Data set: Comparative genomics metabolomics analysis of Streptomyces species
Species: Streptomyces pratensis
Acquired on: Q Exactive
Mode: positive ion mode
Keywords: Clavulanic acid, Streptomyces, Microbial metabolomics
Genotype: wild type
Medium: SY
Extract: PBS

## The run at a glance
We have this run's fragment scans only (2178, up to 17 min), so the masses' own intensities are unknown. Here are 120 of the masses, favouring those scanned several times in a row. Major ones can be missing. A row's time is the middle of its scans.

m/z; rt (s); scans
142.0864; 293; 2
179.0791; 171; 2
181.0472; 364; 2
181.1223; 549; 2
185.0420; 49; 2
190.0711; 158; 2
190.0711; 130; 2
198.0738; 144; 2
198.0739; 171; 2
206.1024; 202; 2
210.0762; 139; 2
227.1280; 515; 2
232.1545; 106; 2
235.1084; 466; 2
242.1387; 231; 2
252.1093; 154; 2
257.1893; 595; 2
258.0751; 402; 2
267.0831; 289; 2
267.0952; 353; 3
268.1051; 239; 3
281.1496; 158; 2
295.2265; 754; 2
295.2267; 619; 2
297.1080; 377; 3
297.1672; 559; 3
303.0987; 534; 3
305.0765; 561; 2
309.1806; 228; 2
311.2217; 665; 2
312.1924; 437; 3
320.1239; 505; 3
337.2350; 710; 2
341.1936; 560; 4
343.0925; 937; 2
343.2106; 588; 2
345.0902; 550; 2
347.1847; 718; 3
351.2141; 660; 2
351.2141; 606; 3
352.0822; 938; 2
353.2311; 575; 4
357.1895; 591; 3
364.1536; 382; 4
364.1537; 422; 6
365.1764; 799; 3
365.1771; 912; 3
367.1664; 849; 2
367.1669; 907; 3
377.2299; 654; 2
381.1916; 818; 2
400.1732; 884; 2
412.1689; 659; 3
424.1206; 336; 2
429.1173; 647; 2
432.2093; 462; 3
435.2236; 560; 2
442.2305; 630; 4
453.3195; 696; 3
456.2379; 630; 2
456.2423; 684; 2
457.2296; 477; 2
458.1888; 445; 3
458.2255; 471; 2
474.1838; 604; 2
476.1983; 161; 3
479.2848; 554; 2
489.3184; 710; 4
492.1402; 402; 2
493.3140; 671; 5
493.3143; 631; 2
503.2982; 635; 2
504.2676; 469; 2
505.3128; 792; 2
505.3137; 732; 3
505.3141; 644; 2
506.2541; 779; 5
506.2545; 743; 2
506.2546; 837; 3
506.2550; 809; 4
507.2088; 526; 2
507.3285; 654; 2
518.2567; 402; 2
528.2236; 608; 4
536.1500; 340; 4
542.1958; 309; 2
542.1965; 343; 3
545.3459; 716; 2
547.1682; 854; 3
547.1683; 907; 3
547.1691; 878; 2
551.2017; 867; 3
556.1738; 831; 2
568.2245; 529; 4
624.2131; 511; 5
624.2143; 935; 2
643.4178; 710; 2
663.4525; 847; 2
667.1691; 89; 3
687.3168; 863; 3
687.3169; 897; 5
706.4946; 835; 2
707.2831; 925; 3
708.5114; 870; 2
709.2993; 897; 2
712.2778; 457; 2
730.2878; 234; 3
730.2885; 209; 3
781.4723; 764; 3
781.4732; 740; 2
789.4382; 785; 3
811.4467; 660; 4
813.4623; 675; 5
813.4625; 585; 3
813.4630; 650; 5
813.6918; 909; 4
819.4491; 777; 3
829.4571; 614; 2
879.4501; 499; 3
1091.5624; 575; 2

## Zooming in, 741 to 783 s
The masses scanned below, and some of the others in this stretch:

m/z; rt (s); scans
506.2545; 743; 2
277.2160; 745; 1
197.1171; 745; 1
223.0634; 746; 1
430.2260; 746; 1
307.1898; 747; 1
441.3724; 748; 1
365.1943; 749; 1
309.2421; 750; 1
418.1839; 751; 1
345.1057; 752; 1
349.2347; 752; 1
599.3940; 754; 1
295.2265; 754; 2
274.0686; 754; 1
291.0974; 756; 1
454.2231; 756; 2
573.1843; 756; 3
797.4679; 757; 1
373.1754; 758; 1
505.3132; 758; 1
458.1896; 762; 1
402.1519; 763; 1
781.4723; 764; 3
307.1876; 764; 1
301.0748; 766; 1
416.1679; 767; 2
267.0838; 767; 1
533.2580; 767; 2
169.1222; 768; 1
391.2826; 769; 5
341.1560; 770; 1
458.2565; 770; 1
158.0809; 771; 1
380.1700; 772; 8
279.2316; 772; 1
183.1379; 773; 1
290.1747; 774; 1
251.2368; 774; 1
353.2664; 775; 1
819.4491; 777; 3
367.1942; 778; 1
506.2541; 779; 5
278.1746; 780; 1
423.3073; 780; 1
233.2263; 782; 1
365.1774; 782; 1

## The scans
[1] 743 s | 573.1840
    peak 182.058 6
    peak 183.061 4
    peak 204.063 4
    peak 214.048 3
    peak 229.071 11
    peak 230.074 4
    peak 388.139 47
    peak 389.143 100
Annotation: Ranked ion formulas (unconfirmed): C29H30N2NaO9+, score 0.08.

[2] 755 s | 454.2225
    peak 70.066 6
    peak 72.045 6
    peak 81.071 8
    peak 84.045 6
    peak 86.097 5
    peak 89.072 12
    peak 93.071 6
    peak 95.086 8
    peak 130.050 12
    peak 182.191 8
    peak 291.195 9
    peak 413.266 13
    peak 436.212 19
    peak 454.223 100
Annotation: Mass differences fit H2O to 436.212. By mass alone: 130.050 C5H8NO3+, 95.086 C7H11+, 86.097 C5H12N+, 84.045 C4H6NO+. Commonly read as 86.097 (leucine or isoleucine immonium), 84.045 (glutamate or glutamine fragment), though other structures fit.

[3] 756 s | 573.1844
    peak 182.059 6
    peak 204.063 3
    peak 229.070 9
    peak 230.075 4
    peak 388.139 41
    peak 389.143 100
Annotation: Ranked ion formulas (unconfirmed): C29H30N2NaO9+, score 0.40.

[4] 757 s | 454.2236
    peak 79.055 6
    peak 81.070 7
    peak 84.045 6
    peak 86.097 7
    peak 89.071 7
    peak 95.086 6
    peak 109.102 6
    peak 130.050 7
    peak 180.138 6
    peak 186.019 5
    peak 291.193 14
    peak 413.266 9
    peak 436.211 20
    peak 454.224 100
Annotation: By mass alone: 130.050 C5H8NO3+, 109.102 C8H13+, 95.086 C7H11+, 89.071 C3H9N2O+, 86.097 C5H12N+, 84.045 C4H6NO+, 81.070 C6H9+, 79.055 C6H7+. Commonly read as 86.097 (leucine or isoleucine immonium), 84.045 (glutamate or glutamine fragment), though other structures fit.

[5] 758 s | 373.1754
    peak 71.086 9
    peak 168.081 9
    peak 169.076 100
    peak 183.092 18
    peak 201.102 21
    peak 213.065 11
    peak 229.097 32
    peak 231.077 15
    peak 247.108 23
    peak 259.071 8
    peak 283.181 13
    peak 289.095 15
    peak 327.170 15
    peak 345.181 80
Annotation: C20H25N2O5+; most likely C20H24N2O5 as [M+H]+. No structure assigned.
Peak formulas, by exact mass: m/z 71.086 C5H11+; m/z 168.081 C12H10N+; m/z 169.076 C11H9N2+; m/z 183.092 C12H11N2+; m/z 201.102 C12H13N2O+; m/z 213.065 C12H9N2O2+; m/z 229.097 C13H13N2O2+; m/z 231.077 C12H11N2O3+; m/z 247.108 C13H15N2O3+; m/z 259.071 C13H11N2O4+; m/z 283.181 C18H23N2O+ (loss of C2H2O4); m/z 289.095 C15H15NO5+•; m/z 327.170 C19H23N2O3+ (loss of CH2O2); m/z 345.181 C19H25N2O4+ (loss of CO)

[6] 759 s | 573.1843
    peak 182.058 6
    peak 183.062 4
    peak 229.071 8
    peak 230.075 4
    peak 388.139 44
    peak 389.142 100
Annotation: Ranked ion formulas (unconfirmed): C29H30N2NaO9+, score 0.14.

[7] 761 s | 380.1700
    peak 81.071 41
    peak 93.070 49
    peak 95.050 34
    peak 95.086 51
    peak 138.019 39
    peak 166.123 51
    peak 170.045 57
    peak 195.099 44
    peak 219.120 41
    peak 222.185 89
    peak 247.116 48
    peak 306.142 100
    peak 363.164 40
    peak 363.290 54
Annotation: Tentative composition C19H26NO7+.

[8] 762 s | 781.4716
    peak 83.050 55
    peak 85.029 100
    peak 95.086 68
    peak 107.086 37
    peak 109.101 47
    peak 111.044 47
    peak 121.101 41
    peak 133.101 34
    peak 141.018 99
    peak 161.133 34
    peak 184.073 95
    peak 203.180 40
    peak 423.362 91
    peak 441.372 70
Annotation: By mass alone: 161.133 C12H17+, 133.101 C10H13+, 121.101 C9H13+, 111.044 C6H7O2+, 109.101 C8H13+, 107.086 C8H11+, 95.086 C7H11+, 85.029 C4H5O2+, 83.050 C5H7O+.

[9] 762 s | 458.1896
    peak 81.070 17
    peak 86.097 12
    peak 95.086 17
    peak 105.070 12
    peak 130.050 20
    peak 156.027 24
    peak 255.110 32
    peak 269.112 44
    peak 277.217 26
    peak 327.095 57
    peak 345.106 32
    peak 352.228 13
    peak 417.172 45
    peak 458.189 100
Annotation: Tentative composition C21H29N3NaO7+.
Peak formulas, by exact mass: m/z 81.070 C6H9+; m/z 86.097 C5H12N+; m/z 95.086 C7H11+; m/z 105.070 C8H9+; m/z 130.050 C5H8NO3+; m/z 156.027 C4H7NNaO4+; m/z 255.110 C12H17NO5+•; m/z 269.112 C10H18N2NaO5+; m/z 277.217 C18H29O2+; m/z 327.095 C15H16N2NaO5+; m/z 345.106 C15H18N2NaO6+; m/z 458.189 C21H29N3NaO7+ (precursor)

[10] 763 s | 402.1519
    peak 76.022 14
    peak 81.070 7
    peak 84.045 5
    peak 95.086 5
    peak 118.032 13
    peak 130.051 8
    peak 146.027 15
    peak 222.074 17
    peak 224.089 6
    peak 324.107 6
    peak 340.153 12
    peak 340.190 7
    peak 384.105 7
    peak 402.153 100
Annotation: Ion formula C19H25NNaO7+; adduct and structure open. This ion alone may not settle the call.
Peak formulas, by exact mass: m/z 81.070 C6H9+; m/z 84.045 C4H6NO+; m/z 95.086 C7H11+; m/z 130.051 C5H8NO3+; m/z 222.074 C9H13NNaO4+; m/z 224.089 C9H15NNaO4+; m/z 324.107 C13H19NNaO7+ (loss of C6H6); m/z 340.153 C18H23NNaO4+ (loss of CH2O3); m/z 402.153 C19H25NNaO7+ (precursor)

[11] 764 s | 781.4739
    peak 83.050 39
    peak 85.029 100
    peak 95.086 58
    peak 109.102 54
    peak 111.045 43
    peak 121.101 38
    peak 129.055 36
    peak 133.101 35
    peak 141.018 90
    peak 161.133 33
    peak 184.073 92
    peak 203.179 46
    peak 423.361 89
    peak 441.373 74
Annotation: By mass alone: 161.133 C12H17+, 141.018 C6H5O4+, 133.101 C10H13+, 129.055 C6H9O3+, 121.101 C9H13+, 111.045 C6H7O2+, 109.102 C8H13+, 95.086 C7H11+, 85.029 C4H5O2+, 83.050 C5H7O+.

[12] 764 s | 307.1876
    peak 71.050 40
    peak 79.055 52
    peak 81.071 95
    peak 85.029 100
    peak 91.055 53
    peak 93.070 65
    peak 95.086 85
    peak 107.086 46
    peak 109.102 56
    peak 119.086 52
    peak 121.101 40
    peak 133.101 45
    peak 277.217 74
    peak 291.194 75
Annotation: By mass alone: 121.101 C9H13+, 109.102 C8H13+, 107.086 C8H11+, 95.086 C7H11+, 93.070 C7H9+, 91.055 C7H7+, 85.029 C4H5O2+, 81.071 C6H9+, 79.055 C6H7+, 71.050 C4H7O+. Commonly read as 91.055 (benzyl or tropylium), though other structures fit.

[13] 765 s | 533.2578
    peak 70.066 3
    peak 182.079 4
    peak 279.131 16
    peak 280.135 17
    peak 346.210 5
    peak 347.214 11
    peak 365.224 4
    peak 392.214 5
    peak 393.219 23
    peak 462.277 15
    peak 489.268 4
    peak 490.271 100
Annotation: Tentative composition C24H38N4NaO8+. This ion alone may not settle the call. Some main peaks are unassigned, so the spectrum may be mixed.

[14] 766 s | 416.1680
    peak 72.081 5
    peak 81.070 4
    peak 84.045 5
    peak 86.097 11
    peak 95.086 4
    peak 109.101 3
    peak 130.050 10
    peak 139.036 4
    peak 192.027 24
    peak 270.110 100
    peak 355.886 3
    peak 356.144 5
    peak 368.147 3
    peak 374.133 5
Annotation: Mass differences fit C6H10O4 to 270.110. Ranked ion formulas (unconfirmed): C20H27NNaO7+, score 0.62. The first would be C20H27NO7 as [M+Na]+. If C20H27NNaO7+: peaks explained: 270.110 C14H17NNaO3+, 192.027 C7H7NNaO4+, 139.036 C5H8NaO3+, 130.050 C5H8NO3+, 86.097 C5H12N+, 84.045 C4H6NO+, 81.070 C6H9+, 72.081 C4H10N+.

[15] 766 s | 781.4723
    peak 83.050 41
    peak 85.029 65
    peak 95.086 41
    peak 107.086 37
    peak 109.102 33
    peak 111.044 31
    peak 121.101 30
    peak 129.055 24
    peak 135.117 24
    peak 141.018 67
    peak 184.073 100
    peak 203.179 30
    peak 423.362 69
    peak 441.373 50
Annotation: By mass alone: 135.117 C10H15+, 129.055 C6H9O3+, 121.101 C9H13+, 111.044 C6H7O2+, 109.102 C8H13+, 107.086 C8H11+, 95.086 C7H11+, 85.029 C4H5O2+, 83.050 C5H7O+.

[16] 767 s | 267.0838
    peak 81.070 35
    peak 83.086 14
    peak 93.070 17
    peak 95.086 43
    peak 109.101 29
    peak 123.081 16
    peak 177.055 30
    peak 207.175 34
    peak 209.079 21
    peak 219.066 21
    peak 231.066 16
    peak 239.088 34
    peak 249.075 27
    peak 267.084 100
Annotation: Mass differences fit H2O to 249.075. By mass alone: 123.081 C8H11O+, 109.101 C8H13+, 95.086 C7H11+, 93.070 C7H9+, 83.086 C6H11+, 81.070 C6H9+.

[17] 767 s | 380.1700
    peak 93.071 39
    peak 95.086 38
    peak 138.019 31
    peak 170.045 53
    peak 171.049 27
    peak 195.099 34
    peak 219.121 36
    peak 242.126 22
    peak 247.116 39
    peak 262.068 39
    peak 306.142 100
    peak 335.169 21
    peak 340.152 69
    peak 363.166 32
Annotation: Tentative composition C19H26NO7+.

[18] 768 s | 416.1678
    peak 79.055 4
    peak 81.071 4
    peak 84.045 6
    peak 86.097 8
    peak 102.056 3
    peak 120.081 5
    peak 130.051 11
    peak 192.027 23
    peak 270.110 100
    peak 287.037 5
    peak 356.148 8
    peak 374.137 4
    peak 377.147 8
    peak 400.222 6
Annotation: Mass differences fit C6H10O4 to 270.110. By mass alone: 130.051 C5H8NO3+, 120.081 C8H10N+. Ranked ion formulas (unconfirmed): C20H27NNaO7+, score 0.15.

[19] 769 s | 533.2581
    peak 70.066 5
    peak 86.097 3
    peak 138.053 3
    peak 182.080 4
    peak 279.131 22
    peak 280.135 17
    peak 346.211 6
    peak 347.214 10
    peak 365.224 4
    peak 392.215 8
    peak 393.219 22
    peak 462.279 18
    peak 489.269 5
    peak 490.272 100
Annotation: Tentative composition C24H38N4NaO8+. This ion alone may not settle the call. Some main peaks are unassigned, so the spectrum may be mixed.

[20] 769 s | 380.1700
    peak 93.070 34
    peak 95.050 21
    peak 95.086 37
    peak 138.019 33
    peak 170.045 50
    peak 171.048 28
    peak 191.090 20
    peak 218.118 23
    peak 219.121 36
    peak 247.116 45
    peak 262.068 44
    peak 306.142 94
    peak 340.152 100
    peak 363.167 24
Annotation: Tentative composition C19H26NO7+.
Peak formulas, by exact mass: m/z 93.070 C7H9+; m/z 95.050 C6H7O+; m/z 95.086 C7H11+; m/z 138.019 C6H4NO3+; m/z 170.045 C7H8NO4+; m/z 218.118 C13H16NO2+; m/z 340.152 C17H24O7+•

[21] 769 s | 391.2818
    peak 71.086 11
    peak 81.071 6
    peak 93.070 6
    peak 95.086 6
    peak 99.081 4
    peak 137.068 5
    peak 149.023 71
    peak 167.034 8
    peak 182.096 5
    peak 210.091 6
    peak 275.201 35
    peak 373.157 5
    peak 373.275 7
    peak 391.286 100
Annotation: By mass alone: 99.081 C6H11O+, 95.086 C7H11+, 93.070 C7H9+, 81.071 C6H9+, 71.086 C5H11+.

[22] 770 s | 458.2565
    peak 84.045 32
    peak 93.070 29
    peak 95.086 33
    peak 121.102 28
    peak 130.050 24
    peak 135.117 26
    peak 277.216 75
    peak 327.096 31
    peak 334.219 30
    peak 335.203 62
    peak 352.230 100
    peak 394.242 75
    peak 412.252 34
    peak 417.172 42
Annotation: Tentative composition C23H40NO6S+.
Peak formulas, by exact mass: m/z 84.045 C4H6NO+; m/z 93.070 C7H9+; m/z 95.086 C7H11+; m/z 121.102 C9H13+; m/z 130.050 C5H8NO3+; m/z 135.117 C10H15+; m/z 277.216 C18H29O2+; m/z 334.219 C20H32NOS+; m/z 352.230 C20H34NO2S+; m/z 394.242 C22H36NO3S+ (loss of CH2O2 + H2O); m/z 412.252 C22H38NO4S+ (loss of CH2O2)
Structure candidates for C23H39NO6S [M+H]+, most likely first: Clathrimide B, C=C1CCC2C(C)(C=CC(O)C(C)(C)O)CCCC2(C)C1CC(=O)NCCS(=O)(=O)O (0.14); something else (0.86)

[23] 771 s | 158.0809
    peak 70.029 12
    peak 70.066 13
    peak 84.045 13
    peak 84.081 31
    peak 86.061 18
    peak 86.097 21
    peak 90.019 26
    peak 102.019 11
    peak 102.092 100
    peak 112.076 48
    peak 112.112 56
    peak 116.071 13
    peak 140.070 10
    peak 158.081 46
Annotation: C7H12NO3+; most likely C7H11NO3 as [M+H]+. No structure assigned.
Peak formulas, by exact mass: m/z 70.029 C3H4NO+ (loss of C4H8O2); m/z 70.066 C4H8N+ (loss of C3H4O3); m/z 84.045 C4H6NO+ (loss of C3H6O2); m/z 84.081 C5H10N+ (loss of C2H2O3); m/z 86.061 C4H8NO+ (loss of C3H4O2); m/z 86.097 C5H12N+ (loss of C2O3); m/z 90.019 C2H4NO3+ (loss of C5H8); m/z 102.019 C3H4NO3+ (loss of C4H8); m/z 102.092 C5H12NO+ (loss of C2O2); m/z 112.076 C6H10NO+ (loss of CH2O2); m/z 116.071 C5H10NO2+ (loss of C2H2O); m/z 140.070 C7H10NO2+ (loss of H2O); m/z 158.081 C7H12NO3+ (precursor)

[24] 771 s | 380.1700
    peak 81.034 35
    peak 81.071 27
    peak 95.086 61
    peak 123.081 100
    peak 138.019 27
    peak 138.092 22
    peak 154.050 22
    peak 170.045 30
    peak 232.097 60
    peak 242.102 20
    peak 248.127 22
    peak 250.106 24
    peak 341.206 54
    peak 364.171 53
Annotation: C19H26NO7+; most likely C19H25NO7 as [M+H]+. No structure assigned.
Peak formulas, by exact mass: m/z 81.034 C5H5O+; m/z 81.071 C6H9+; m/z 95.086 C7H11+; m/z 123.081 C8H11O+; m/z 138.019 C6H4NO3+; m/z 138.092 C8H12NO+; m/z 154.050 C7H8NO3+; m/z 170.045 C7H8NO4+; m/z 232.097 C13H14NO3+; m/z 242.102 C11H16NO5+

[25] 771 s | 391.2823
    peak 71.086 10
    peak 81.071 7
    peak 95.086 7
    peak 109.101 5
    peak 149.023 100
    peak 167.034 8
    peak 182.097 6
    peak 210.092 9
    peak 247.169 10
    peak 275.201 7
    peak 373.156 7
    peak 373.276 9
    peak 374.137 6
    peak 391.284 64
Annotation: Tentative composition C22H40NaO4+.

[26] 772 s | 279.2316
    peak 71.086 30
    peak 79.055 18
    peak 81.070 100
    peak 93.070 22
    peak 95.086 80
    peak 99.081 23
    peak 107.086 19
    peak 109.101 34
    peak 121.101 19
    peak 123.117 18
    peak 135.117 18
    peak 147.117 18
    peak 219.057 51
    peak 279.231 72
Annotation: Ion formula C18H31O2+; adduct and structure open.
Peak formulas, by exact mass: m/z 71.086 C5H11+; m/z 79.055 C6H7+; m/z 81.070 C6H9+; m/z 93.070 C7H9+; m/z 95.086 C7H11+; m/z 99.081 C6H11O+; m/z 107.086 C8H11+; m/z 109.101 C8H13+; m/z 121.101 C9H13+; m/z 123.117 C9H15+; m/z 135.117 C10H15+; m/z 147.117 C11H15+; m/z 279.231 C18H31O2+ (precursor)

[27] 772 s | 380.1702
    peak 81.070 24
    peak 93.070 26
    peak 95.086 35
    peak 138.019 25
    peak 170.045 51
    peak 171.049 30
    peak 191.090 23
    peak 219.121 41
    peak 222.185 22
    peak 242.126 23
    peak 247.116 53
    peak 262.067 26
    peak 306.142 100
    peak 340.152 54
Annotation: Tentative composition C19H26NO7+.

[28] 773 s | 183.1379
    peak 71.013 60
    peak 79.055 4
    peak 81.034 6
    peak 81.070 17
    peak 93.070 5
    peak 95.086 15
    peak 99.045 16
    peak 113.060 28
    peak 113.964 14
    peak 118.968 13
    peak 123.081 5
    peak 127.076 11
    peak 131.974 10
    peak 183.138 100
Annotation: C11H19O2+; most likely C11H18O2 as [M+H]+. No structure assigned.
Peak formulas, by exact mass: m/z 71.013 C3H3O2+; m/z 79.055 C6H7+; m/z 81.034 C5H5O+; m/z 81.070 C6H9+; m/z 93.070 C7H9+ (loss of C4H10O2); m/z 95.086 C7H11+ (loss of C4H8O2); m/z 99.045 C5H7O2+ (loss of C6H12); m/z 113.060 C6H9O2+ (loss of C5H10); m/z 123.081 C8H11O+ (loss of C3H8O); m/z 127.076 C7H11O2+ (loss of C4H8); m/z 183.138 C11H19O2+ (precursor)
Structure candidates for C11H18O2 [M+H]+, most likely first: 2-hexyl-2,3-dihydropyran-4-one, CCCCCCC1CC(=O)C=CO1 (0.14); something else (0.86)

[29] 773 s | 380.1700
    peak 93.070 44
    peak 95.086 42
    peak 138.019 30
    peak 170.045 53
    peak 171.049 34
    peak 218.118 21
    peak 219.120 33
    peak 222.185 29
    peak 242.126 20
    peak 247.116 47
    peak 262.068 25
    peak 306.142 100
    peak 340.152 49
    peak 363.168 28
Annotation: Tentative composition C19H26NO7+.
Peak formulas, by exact mass: m/z 93.070 C7H9+; m/z 95.086 C7H11+; m/z 138.019 C6H4NO3+; m/z 170.045 C7H8NO4+; m/z 218.118 C13H16NO2+; m/z 340.152 C17H24O7+•; m/z 363.168 C19H25NO6+•

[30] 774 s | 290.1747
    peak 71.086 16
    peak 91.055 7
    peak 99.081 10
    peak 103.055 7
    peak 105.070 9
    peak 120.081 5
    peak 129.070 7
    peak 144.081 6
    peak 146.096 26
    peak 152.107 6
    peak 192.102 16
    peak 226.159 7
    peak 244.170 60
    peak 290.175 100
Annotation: Ion formula C17H24NO3+; adduct and structure open. Class: Carboxylic acids and derivatives.
Peak formulas, by exact mass: m/z 71.086 C5H11+; m/z 91.055 C7H7+; m/z 99.081 C6H11O+; m/z 103.055 C8H7+; m/z 105.070 C8H9+; m/z 120.081 C8H10N+; m/z 129.070 C10H9+; m/z 144.081 C10H10N+; m/z 146.096 C10H12N+; m/z 152.107 C9H14NO+; m/z 192.102 C11H14NO2+ (loss of C6H10O); m/z 226.159 C16H20N+ (loss of CH2O2 + H2O); m/z 244.170 C16H22NO+ (loss of CH2O2); m/z 290.175 C17H24NO3+ (precursor)

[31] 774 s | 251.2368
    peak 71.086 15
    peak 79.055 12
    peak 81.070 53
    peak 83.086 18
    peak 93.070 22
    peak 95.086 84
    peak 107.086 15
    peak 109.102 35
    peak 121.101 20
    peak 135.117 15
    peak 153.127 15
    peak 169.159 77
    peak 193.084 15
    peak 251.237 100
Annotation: Ion formula C17H31O+; adduct and structure open.
Peak formulas, by exact mass: m/z 71.086 C5H11+; m/z 79.055 C6H7+; m/z 81.070 C6H9+; m/z 83.086 C6H11+; m/z 93.070 C7H9+; m/z 95.086 C7H11+; m/z 107.086 C8H11+; m/z 109.102 C8H13+; m/z 121.101 C9H13+; m/z 135.117 C10H15+; m/z 153.127 C10H17O+ (loss of C7H14); m/z 169.159 C11H21O+ (loss of C6H10); m/z 251.237 C17H31O+ (precursor)

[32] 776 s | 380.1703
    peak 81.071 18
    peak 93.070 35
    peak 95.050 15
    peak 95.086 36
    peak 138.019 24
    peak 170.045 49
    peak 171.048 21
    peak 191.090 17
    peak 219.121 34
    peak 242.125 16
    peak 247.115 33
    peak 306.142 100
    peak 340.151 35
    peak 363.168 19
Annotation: Tentative composition C19H26NO7+.
Peak formulas, by exact mass: m/z 81.071 C6H9+; m/z 93.070 C7H9+; m/z 95.050 C6H7O+; m/z 95.086 C7H11+; m/z 138.019 C6H4NO3+; m/z 170.045 C7H8NO4+; m/z 340.151 C17H24O7+•; m/z 363.168 C19H25NO6+•

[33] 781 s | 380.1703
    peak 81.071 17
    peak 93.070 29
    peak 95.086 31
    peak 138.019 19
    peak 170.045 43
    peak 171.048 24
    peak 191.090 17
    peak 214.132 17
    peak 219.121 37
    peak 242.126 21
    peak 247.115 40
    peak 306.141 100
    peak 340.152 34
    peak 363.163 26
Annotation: Tentative composition C19H26NO7+.

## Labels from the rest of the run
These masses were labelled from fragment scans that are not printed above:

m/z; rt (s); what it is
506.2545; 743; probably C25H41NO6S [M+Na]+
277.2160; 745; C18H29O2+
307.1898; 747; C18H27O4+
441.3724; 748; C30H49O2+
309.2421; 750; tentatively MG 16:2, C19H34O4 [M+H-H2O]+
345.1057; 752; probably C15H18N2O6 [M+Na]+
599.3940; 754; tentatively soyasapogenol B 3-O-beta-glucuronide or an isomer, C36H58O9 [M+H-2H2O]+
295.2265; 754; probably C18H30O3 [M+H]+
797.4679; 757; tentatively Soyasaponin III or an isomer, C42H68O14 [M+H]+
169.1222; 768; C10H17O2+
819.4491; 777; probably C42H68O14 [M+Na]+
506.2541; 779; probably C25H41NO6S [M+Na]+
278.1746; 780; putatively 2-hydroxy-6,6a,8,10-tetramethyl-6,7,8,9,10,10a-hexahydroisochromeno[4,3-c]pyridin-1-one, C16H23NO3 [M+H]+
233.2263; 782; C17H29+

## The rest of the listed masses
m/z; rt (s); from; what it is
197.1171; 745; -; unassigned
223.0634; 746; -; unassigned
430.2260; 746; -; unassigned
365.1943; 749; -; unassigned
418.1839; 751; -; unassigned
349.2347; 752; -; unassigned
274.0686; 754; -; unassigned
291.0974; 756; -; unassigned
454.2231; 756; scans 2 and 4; unassigned
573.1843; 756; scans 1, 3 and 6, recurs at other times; unassigned (perhaps background, or a peak's tail)
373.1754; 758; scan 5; probably C20H24N2O5 [M+H]+
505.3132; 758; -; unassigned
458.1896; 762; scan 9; tentatively C21H29N3NaO7+
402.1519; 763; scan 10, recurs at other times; probably C19H25NNaO7+ (perhaps background, or a peak's tail)
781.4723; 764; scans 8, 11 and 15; unassigned
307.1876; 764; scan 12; unassigned
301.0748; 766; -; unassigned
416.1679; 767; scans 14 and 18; unassigned
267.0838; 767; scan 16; unassigned
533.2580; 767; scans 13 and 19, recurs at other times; tentatively C24H38N4NaO8+ (the spectrum may be mixed) (perhaps background, or a peak's tail)
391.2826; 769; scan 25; tentatively C22H40NaO4+
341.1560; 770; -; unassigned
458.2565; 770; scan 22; tentatively C23H40NO6S+
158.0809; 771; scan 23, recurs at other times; probably C7H11NO3 [M+H]+ (perhaps background, or a peak's tail)
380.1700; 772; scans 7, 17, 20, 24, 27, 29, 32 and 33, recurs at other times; probably C19H25NO7 [M+H]+ (perhaps background, or a peak's tail)
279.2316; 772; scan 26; C18H31O2+
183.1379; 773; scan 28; probably C11H18O2 [M+H]+
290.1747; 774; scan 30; C17H24NO3+
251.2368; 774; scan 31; C17H31O+
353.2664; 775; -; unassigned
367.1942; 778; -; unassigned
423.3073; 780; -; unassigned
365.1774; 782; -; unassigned